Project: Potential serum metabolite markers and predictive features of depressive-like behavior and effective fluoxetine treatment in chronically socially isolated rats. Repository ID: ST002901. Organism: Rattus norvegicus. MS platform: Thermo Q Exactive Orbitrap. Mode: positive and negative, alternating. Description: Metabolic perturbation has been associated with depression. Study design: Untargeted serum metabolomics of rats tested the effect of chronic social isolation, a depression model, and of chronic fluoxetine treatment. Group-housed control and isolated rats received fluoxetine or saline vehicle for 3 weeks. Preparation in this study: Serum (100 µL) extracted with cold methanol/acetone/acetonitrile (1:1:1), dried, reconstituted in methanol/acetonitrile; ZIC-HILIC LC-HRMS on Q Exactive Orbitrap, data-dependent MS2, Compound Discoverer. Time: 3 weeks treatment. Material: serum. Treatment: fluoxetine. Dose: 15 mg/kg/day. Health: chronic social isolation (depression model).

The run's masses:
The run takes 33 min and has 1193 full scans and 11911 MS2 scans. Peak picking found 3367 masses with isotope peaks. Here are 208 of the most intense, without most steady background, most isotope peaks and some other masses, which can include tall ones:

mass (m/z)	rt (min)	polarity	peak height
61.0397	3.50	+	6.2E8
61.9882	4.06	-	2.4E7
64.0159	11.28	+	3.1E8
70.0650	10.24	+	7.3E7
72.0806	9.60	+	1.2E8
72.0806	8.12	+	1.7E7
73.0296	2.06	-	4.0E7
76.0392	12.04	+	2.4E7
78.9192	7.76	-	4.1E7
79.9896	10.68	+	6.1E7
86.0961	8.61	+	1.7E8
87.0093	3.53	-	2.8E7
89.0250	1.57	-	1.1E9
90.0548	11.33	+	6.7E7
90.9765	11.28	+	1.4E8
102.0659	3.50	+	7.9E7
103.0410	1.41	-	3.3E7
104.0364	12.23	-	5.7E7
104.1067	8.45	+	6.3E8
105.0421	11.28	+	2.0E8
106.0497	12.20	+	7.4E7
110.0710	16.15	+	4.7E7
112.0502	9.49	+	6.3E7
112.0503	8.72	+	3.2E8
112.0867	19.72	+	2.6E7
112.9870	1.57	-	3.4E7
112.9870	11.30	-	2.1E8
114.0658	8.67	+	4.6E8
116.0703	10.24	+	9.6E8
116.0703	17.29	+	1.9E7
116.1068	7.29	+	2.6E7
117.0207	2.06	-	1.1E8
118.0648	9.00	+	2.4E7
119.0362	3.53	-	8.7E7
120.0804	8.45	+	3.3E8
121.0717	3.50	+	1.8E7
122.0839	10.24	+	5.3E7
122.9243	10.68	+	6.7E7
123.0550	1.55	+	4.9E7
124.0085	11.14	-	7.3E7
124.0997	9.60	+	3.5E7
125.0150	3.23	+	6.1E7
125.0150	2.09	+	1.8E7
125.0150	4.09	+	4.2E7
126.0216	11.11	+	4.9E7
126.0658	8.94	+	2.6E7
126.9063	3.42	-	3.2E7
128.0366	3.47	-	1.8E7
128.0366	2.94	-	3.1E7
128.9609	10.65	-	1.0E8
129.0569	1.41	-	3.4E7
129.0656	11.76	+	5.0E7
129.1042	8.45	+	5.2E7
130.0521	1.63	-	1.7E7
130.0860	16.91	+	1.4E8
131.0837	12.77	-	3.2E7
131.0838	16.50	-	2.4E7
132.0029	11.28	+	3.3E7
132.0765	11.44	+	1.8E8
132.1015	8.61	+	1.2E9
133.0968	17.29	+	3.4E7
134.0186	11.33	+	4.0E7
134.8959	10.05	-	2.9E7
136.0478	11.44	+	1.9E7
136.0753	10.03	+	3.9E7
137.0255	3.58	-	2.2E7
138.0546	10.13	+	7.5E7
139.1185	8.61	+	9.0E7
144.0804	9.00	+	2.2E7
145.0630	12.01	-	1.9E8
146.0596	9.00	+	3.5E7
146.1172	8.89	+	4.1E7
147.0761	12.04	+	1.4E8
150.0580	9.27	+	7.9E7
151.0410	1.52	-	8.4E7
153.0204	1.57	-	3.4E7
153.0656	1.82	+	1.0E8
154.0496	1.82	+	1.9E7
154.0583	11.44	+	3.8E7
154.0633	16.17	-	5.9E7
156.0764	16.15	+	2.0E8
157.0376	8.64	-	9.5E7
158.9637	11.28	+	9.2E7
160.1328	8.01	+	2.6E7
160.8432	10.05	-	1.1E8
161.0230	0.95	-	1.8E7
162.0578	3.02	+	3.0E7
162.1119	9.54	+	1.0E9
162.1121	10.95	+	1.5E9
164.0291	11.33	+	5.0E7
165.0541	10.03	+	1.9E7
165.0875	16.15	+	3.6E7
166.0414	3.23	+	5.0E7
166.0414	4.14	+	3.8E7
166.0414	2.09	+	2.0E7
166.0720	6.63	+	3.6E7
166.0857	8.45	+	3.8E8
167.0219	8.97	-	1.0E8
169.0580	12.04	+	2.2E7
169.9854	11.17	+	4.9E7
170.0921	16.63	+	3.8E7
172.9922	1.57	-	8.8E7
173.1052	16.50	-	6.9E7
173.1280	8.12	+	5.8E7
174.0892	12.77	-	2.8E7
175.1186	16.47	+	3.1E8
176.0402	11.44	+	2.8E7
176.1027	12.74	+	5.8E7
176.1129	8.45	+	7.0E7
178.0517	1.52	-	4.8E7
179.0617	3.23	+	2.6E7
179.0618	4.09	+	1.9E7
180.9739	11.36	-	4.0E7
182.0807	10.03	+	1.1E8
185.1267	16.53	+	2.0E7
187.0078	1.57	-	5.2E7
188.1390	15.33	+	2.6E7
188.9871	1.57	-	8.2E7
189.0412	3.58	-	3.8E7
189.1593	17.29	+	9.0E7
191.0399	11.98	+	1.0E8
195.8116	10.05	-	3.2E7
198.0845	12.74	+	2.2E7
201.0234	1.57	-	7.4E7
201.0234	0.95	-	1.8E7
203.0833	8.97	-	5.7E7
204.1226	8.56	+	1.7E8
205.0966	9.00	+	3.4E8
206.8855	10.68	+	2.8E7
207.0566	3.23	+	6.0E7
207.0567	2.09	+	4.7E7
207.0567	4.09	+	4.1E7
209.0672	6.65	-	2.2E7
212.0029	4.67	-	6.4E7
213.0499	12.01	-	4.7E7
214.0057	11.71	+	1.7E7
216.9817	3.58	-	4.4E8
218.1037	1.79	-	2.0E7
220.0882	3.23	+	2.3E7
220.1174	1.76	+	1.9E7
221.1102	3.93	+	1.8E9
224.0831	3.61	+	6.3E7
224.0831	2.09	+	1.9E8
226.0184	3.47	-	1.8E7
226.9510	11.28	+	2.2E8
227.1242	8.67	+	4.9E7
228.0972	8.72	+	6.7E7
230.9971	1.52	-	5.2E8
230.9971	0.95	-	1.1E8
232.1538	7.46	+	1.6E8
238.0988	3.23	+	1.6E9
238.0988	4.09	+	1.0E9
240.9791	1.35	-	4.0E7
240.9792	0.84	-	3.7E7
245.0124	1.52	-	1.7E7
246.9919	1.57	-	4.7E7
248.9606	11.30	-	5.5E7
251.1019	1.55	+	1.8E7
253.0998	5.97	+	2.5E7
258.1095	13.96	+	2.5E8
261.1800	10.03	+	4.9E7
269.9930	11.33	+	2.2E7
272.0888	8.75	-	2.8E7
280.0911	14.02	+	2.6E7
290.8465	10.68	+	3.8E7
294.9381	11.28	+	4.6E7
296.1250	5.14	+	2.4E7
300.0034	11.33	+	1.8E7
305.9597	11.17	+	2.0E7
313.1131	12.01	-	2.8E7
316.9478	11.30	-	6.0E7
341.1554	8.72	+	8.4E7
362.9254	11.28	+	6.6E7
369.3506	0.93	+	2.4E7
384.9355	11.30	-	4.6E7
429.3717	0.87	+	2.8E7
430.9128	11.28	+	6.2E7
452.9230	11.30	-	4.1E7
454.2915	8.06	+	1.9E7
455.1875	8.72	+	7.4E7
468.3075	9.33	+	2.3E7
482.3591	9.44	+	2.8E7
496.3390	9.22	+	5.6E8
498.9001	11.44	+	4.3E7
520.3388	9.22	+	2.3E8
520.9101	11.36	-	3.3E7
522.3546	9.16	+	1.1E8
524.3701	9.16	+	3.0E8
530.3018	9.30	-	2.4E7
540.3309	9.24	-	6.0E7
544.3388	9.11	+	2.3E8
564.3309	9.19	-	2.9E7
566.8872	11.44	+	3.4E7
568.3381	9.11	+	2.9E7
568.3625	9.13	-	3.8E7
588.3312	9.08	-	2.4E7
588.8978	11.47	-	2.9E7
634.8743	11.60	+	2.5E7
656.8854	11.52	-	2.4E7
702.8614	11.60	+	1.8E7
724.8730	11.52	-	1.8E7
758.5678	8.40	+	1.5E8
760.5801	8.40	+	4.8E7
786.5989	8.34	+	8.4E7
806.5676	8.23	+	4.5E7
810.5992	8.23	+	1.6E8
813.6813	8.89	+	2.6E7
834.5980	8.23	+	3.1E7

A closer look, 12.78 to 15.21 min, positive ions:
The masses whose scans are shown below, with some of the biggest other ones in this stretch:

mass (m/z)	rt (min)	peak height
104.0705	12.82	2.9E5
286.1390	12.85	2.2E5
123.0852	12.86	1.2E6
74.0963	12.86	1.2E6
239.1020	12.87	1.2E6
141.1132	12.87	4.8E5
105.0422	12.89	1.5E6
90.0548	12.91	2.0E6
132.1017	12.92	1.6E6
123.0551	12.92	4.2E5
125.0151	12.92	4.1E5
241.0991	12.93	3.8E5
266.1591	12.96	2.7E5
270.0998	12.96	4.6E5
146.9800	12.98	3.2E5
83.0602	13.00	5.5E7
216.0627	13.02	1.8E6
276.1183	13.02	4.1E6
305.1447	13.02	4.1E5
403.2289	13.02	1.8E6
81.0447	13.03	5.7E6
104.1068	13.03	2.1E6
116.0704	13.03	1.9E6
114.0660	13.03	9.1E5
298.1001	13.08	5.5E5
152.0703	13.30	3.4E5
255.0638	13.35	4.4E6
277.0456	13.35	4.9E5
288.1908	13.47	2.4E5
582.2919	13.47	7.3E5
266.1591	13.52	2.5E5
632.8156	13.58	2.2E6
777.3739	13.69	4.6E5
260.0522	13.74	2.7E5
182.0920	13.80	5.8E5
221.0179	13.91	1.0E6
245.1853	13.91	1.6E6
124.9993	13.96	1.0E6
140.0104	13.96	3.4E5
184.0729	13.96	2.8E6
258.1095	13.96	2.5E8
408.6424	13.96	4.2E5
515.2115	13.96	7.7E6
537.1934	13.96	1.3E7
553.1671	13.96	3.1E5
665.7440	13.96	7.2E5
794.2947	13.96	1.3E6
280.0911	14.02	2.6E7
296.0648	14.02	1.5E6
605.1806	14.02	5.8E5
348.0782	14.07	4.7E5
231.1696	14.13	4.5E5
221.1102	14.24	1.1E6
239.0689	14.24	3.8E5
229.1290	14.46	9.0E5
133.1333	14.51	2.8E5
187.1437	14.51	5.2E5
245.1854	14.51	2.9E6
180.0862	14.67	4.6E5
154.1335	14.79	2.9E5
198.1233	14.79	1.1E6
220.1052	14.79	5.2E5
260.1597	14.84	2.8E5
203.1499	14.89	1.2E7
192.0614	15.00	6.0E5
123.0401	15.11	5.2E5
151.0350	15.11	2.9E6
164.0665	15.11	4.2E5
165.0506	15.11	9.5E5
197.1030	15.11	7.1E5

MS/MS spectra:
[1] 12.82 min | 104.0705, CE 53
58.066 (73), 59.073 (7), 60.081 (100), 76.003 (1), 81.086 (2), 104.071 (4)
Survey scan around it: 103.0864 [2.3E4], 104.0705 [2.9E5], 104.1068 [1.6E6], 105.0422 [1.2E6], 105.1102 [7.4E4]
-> Ion C4H10NO2+, likely [M+H]+ of C4H9NO2; structure open. The spectrum may be mixed.
Fragment ions: 104.071 C4H10NO2+ (precursor) | 60.081 C3H10N+ loss of CO2 | 58.066 C3H8N+ loss of CH2O2

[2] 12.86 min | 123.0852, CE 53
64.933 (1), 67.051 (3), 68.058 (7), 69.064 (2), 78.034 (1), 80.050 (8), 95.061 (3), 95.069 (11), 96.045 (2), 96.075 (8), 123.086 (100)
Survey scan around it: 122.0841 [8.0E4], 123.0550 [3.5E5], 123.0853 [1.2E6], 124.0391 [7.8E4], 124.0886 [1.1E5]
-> Neutral losses: HCN to 96.075.

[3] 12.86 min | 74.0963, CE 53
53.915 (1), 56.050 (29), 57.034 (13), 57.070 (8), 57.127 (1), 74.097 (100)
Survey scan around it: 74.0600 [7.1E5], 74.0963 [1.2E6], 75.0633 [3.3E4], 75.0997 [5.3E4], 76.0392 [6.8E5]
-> Tentative composition C4H12N+.

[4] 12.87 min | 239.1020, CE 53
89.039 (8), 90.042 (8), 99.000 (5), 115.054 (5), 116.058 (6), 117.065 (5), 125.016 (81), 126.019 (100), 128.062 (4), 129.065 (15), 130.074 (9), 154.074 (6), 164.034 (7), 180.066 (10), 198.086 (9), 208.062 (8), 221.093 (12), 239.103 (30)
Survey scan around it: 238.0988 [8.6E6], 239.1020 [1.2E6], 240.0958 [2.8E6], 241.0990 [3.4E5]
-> Ion formula C13H17ClNO+; adduct and structure open. The selected precursor is its M+1 isotope peak.

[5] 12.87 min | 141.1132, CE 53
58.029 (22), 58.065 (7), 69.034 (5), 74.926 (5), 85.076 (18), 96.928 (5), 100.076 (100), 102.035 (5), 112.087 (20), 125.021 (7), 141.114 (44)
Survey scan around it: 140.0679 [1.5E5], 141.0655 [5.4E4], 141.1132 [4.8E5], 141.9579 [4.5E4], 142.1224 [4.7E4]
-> Ion formula C6H13N4+; adduct and structure open. Much of the strong signal is not assigned to this ion.

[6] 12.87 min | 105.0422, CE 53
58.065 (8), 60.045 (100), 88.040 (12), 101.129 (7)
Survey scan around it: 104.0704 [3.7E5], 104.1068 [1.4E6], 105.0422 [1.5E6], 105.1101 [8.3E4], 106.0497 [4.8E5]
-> Ion formula C4H6N2Na+; adduct and structure open. This ion alone may not settle the call. Much of the strong signal is not assigned to this ion.

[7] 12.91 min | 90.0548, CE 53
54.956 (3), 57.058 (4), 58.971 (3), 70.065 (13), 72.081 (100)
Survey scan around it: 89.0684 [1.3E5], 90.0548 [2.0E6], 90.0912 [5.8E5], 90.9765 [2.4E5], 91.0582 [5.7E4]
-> Tentative composition C3H8NO2+. Much of the strong signal is not assigned to this ion.

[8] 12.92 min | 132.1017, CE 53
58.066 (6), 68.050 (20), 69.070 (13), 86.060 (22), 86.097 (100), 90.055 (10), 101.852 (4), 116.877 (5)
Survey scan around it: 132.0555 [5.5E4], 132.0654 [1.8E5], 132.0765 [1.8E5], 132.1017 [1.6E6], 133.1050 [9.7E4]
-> [M+H]+ of C6H13NO2; a weak lead is Leucine, CC(C)CC(N)C(=O)O or something close to it. Likely class: Carboxylic acids and derivatives.
Ranked candidates for C6H13NO2 [M+H]+: Leucine, CC(C)CC(N)C(=O)O 0.26 | Isoleucine, CCC(C)C(N)C(=O)O 0.09 | not listed 0.65
Fragment ions: 90.055 C3H8NO2+ loss of C3H6 | 86.097 C5H12N+ loss of CH2O2 | 86.060 C4H8NO+ loss of C2H6O | 69.070 C5H9+ loss of CH5NO2 | 68.050 C4H6N+ | 58.066 C3H8N+ loss of C3H6O2

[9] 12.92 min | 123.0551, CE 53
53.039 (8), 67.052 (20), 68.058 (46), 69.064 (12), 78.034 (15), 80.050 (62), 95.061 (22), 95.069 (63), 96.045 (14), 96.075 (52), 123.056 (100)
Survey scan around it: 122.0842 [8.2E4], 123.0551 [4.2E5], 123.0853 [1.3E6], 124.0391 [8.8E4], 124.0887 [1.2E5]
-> Ion formula C6H7N2O+; adduct and structure open. The spectrum may be mixed.

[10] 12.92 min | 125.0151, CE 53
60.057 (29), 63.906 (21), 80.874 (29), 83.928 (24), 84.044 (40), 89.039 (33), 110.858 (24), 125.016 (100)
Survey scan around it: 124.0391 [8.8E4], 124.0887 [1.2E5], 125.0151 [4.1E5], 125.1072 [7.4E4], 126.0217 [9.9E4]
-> Ion formula C7H6Cl+; adduct and structure open. Possibly formed in the source.

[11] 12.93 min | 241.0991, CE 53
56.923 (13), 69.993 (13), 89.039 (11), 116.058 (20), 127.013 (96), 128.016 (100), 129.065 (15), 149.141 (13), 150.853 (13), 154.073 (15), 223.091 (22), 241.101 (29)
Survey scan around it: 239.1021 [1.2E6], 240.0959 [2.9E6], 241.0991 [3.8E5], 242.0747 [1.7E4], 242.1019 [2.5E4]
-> No confident match or formula.

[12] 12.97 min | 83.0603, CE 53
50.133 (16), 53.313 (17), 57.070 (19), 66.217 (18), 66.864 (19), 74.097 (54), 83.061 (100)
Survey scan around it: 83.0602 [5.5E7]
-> Tentative composition C4H7N2+. Much of the strong signal is not assigned to this ion.

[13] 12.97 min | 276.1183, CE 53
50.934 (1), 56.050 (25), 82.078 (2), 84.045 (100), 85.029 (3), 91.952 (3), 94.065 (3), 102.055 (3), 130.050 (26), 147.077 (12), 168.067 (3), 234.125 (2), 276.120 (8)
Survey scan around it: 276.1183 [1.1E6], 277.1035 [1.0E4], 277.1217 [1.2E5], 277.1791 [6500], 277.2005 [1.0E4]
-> Tentatively gamma-Glutamylglutamine, NC(=O)CCC(NC(=O)CCC(N)C(=O)O)C(=O)O (C10H17N3O6, [M+H]+). Likely class: Carboxylic acids and derivatives.
Ranked candidates for C10H17N3O6 [M+H]+: gamma-Glutamylglutamine, NC(=O)CCC(NC(=O)CCC(N)C(=O)O)C(=O)O 0.69 | Gln-Glu, NC(=O)CCC(N)C(=O)NC(CCC(=O)O)C(=O)O 0.04 | not listed 0.27
Fragment ions: 276.120 C10H18N3O6+ (precursor) | 147.077 C5H11N2O3+ | 130.050 C5H8NO3+ | 84.045 C4H6NO+ | 56.050 C3H6N+

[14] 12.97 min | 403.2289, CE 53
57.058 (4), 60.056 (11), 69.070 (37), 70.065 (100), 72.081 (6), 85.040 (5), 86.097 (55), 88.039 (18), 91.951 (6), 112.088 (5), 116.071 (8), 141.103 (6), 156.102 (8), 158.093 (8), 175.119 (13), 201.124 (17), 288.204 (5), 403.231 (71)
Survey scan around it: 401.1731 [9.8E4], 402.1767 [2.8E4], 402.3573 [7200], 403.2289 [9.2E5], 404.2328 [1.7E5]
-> [M+H]+ of C16H30N6O6; a weak lead is Asp-Ile-Arg, CCC(C)C(NC(=O)C(N)CC(=O)O)C(=O)NC(CCCN=C(N)N)C(=O)O or something close to it. Likely class: Polypeptides.
Fragment ions: 403.231 C16H31N6O6+ (precursor) | 288.204 C12H26N5O3+ | 201.124 C9H17N2O3+ | 175.119 C6H15N4O2+ | 158.093 C6H12N3O2+ | 156.102 C8H14NO2+ | 141.103 C7H13N2O+ | 116.071 C5H10NO2+ | 112.088 C5H10N3+ | 88.039 C3H6NO2+ | 86.097 C5H12N+ | 85.040 C3H5N2O+ | 72.081 C4H10N+ | 70.065 C4H8N+ | 69.070 C5H9+

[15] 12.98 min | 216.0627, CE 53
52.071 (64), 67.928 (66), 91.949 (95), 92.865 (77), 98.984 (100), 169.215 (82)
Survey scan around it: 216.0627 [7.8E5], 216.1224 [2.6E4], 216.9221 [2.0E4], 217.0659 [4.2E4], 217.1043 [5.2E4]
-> Ion formula C5H15NO6P+; adduct and structure open. This scan alone may not settle the call. Much of the strong signal is not assigned to this ion.

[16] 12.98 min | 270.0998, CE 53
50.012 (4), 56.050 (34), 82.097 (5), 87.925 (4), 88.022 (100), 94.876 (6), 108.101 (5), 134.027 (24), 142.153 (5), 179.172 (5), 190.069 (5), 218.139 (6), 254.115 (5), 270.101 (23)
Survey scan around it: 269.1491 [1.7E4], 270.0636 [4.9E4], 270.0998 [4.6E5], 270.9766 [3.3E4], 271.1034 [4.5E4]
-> Formula candidates: C9H20NO6S+ 0.73. If right, neutral C9H19NO6S, [M+H]+. Under C9H20NO6S+: fragment formulas: 134.027 C4H8NO2S+, 88.022 C3H6NS+, 56.050 C3H6N+.

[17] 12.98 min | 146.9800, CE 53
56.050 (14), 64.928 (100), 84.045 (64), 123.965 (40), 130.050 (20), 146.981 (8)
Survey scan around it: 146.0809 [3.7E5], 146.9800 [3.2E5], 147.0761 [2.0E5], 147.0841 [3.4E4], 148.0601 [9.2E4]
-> Unknown.

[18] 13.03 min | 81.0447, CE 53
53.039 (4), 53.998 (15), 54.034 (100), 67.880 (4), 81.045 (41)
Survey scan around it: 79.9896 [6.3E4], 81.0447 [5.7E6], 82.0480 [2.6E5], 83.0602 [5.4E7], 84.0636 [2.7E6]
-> Ion C4H5N2+, likely [M+H]+ of C4H4N2; structure open.
Ranked candidates: Pyrimidine, c1cncnc1 as [M+H]+ 0.18 | 1H-imidazol-5-ylmethanol, OCc1cnc[nH]1 as [M+H-H2O]+ 0.07 | Pyrazine, c1cnccn1 as [M+H]+ 0.03 | not listed 0.72
Fragment ions: 81.045 C4H5N2+ (precursor) | 54.034 C3H4N+ loss of HCN

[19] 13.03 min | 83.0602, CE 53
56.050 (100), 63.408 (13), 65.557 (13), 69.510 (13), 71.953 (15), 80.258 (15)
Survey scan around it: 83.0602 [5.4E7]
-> Ion C4H7N2+, likely [M+H]+ of C4H6N2; structure open. This scan alone may not settle the call.
Ranked candidates for C4H6N2 [M+H]+: Fomepizole, Cc1cn[nH]c1 0.37 | 1-Methylimidazole, Cn1ccnc1 0.11 | 4-methylimidazole, Cc1cnc[nH]1 0.05 | not listed 0.47
Fragment ions: 56.050 C3H6N+ loss of HCN

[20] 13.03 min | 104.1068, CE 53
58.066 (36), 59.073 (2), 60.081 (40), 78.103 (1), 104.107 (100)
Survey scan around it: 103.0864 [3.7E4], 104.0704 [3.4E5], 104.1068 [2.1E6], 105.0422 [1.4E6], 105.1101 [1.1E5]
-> Tentatively Choline, C[N+](C)(C)CCO (C5H14NO, [M]+). Likely class: Organonitrogen compounds.
Ranked candidates for C5H14NO [M]+: Choline, C[N+](C)(C)CCO 0.59 | not listed 0.41
Fragment ions: 104.107 C5H14NO+ (precursor) | 60.081 C3H10N+ loss of C2H4O | 58.066 C3H8N+ loss of C2H6O

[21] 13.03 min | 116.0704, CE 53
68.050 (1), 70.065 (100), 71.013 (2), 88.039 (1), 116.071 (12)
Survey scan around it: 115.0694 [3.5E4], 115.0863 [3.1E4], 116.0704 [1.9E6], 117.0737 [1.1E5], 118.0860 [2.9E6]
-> Ion C5H10NO2+, likely [M+H]+ of C5H9NO2; structure open. Likely class: Carboxylic acids and derivatives.
Ranked candidates for C5H9NO2 [M+H]+: Proline, O=C(O)C1CCCN1 0.41 | not listed 0.59
Fragment ions: 116.071 C5H10NO2+ (precursor) | 70.065 C4H8N+ loss of CH2O2

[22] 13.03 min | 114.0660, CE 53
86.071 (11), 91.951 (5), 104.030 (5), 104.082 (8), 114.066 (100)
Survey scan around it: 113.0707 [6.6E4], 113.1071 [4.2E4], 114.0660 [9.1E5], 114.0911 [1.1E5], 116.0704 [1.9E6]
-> Tentative composition C4H8N3O+.

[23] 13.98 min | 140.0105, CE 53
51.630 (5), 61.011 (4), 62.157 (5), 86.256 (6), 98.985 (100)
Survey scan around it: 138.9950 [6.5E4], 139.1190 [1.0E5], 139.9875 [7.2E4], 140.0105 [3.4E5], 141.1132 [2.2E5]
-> Ion formula C2H7NO4P+; adduct and structure open. This scan alone may not settle the call.
Fragment ions: 98.985 H4O4P+ loss of C2H3N

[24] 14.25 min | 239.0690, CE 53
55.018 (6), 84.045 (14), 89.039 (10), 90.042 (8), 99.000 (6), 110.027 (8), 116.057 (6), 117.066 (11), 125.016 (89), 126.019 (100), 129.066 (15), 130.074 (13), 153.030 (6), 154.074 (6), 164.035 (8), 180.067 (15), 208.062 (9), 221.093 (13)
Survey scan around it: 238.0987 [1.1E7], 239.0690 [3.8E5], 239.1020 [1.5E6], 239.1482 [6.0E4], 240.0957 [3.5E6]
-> No confident match or formula. The spectrum may be mixed.

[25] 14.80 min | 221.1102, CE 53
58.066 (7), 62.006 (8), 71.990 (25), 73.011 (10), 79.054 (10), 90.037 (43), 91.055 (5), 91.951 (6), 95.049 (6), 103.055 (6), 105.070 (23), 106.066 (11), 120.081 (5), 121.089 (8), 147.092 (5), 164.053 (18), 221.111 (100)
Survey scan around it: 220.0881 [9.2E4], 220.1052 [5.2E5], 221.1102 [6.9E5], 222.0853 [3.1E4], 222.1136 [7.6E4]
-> Putatively Xylazine (C12H16N2S, [M+H]+): Cc1cccc(C)c1NC1=NCCCS1. Belongs to Benzene and substituted derivatives.
Fragment ions: 221.111 C12H17N2S+ (precursor) | 164.053 C9H10NS+ loss of C3H7N | 147.092 C9H11N2+ loss of C3H6S | 121.089 C8H11N+• | 120.081 C8H10N+ from *Nc1c(C)cccc1C | 106.066 C7H8N+ | 105.070 C8H9+ from *c1c(C)cccc1C | 103.055 C8H7+ | 90.037 C3H8NS+ | 73.011 C3H5S+ | 71.990 C2H2NS+ | 62.006 CH4NS+ | 58.066 C3H8N+

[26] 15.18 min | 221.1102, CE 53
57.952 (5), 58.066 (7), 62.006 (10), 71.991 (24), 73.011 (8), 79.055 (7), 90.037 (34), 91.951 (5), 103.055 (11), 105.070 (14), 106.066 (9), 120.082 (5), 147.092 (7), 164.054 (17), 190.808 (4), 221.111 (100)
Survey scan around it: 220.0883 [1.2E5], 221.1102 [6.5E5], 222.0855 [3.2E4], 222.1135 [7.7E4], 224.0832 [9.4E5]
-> C12H16N2S, [M+H]+: Xylazine or an isomer (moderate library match). Cc1cccc(C)c1NC1=NCCCS1. Belongs to Benzenoids / Benzene and substituted derivatives.
Fragment ions: 221.111 C12H17N2S+ (precursor) | 164.054 C9H10NS+ loss of C3H7N | 147.092 C9H11N2+ loss of C3H6S | 120.082 C8H10N+ | 106.066 C7H8N+ | 105.070 C8H9+ | 103.055 C8H7+ | 90.037 C3H8NS+ | 73.011 C3H5S+ | 71.991 C2H2NS+ | 62.006 CH4NS+ | 58.066 C3H8N+

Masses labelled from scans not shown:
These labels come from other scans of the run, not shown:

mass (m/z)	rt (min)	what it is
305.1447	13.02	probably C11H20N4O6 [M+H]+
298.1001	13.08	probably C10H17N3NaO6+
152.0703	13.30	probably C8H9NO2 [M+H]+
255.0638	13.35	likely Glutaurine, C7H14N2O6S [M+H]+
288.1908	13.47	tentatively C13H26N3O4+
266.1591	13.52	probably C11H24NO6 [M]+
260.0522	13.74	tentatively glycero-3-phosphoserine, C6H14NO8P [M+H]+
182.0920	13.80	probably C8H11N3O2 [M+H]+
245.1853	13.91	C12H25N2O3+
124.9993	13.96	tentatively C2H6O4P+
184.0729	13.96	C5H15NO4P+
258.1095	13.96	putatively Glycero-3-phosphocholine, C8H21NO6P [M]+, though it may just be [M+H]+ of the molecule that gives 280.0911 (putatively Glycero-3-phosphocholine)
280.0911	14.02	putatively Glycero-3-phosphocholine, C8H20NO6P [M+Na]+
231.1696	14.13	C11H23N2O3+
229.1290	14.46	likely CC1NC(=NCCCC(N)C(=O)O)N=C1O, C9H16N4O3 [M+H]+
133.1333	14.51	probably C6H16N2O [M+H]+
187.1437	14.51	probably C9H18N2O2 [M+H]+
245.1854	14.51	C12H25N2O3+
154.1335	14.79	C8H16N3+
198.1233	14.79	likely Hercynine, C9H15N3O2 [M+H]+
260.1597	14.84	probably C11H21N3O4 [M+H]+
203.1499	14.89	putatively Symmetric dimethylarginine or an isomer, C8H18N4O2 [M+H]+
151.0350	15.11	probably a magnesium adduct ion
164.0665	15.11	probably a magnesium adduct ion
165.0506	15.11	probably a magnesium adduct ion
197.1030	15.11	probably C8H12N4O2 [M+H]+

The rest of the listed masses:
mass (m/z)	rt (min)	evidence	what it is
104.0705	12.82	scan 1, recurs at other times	probably C4H9NO2 [M+H]+ (the spectrum may be mixed) (perhaps background, or a peak's tail)
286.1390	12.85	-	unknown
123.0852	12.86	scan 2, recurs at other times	unknown (perhaps background, or a peak's tail)
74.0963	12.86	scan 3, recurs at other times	tentatively C4H12N+ (perhaps background, or a peak's tail)
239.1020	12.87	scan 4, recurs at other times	perhaps an isotope peak of C13H17ClNO+ (perhaps background, or a peak's tail)
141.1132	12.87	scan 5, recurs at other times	probably C6H13N4+ (the spectrum may be mixed) (perhaps background, or a peak's tail)
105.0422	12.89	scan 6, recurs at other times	probably C4H6N2Na+ (the spectrum may be mixed) (perhaps background, or a peak's tail)
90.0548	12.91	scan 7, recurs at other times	tentatively C3H8NO2+ (the spectrum may be mixed) (perhaps background, or a peak's tail)
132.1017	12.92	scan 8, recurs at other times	tentatively Leucine or an isomer, C6H13NO2 [M+H]+ (perhaps background, or a peak's tail)
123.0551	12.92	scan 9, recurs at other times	probably C6H7N2O+ (the spectrum may be mixed) (perhaps background, or a peak's tail)
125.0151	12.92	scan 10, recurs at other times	probably C7H6Cl+ (perhaps background, or a peak's tail)
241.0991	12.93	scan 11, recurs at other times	unknown (perhaps background, or a peak's tail)
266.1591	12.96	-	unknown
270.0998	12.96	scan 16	unknown
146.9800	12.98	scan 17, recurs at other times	unknown (perhaps background, or a peak's tail)
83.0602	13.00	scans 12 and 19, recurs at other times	probably C4H6N2 [M+H]+ (perhaps background, or a peak's tail)
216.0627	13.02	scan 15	probably C5H15NO6P+ (the spectrum may be mixed)
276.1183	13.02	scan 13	tentatively gamma-Glutamylglutamine, C10H17N3O6 [M+H]+
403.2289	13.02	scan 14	tentatively Asp-Ile-Arg or an isomer, C16H30N6O6 [M+H]+
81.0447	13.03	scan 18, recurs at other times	probably C4H4N2 [M+H]+ (perhaps background, or a peak's tail)
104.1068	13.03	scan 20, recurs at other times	tentatively Choline, C5H14NO [M]+ (perhaps background, or a peak's tail)
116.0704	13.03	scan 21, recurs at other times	probably C5H9NO2 [M+H]+ (perhaps background, or a peak's tail)
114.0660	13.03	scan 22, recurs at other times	tentatively C4H8N3O+ (perhaps background, or a peak's tail)
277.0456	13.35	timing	probably [M+Na]+ of the molecule that gives 255.0638 (likely Glutaurine)
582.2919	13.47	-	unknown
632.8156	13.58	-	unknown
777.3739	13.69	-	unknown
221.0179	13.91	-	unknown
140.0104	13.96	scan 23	probably C2H7NO4P+
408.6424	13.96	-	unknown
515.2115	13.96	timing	probably [2M+H]+ of the molecule that gives 280.0911 (putatively Glycero-3-phosphocholine)
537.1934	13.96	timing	probably [2M+Na]+ of the molecule that gives 280.0911 (putatively Glycero-3-phosphocholine)
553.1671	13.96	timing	probably [2M+K]+ of the molecule that gives 280.0911 (putatively Glycero-3-phosphocholine)
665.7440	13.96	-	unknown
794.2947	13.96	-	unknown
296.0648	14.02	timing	probably [M+K]+ of the molecule that gives 280.0911 (putatively Glycero-3-phosphocholine)
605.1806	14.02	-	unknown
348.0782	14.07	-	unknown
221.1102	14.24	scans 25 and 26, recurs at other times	putatively Xylazine, C12H16N2S [M+H]+ (perhaps background, or a peak's tail)
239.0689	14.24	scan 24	unknown
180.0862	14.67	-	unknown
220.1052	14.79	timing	probably [M+Na]+ of the molecule that gives 198.1233 (likely Hercynine)
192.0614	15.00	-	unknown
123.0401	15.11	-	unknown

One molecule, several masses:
- At 13.35 min, 2 masses probably come from one molecule, likely Glutaurine (C7H14N2O6S): 255.0638 [M+H]+ and 277.0456 [M+Na]+.
- At 14.02 min, 5 masses probably come from one molecule, putatively Glycero-3-phosphocholine (C8H20NO6P): 280.0911 [M+Na]+, 296.0648 [M+K]+, 515.2115 [2M+H]+, 537.1934 [2M+Na]+ and 553.1671 [2M+K]+.
- At 14.79 min, 2 masses probably come from one molecule, likely Hercynine (C9H15N3O2): 198.1233 [M+H]+ and 220.1052 [M+Na]+.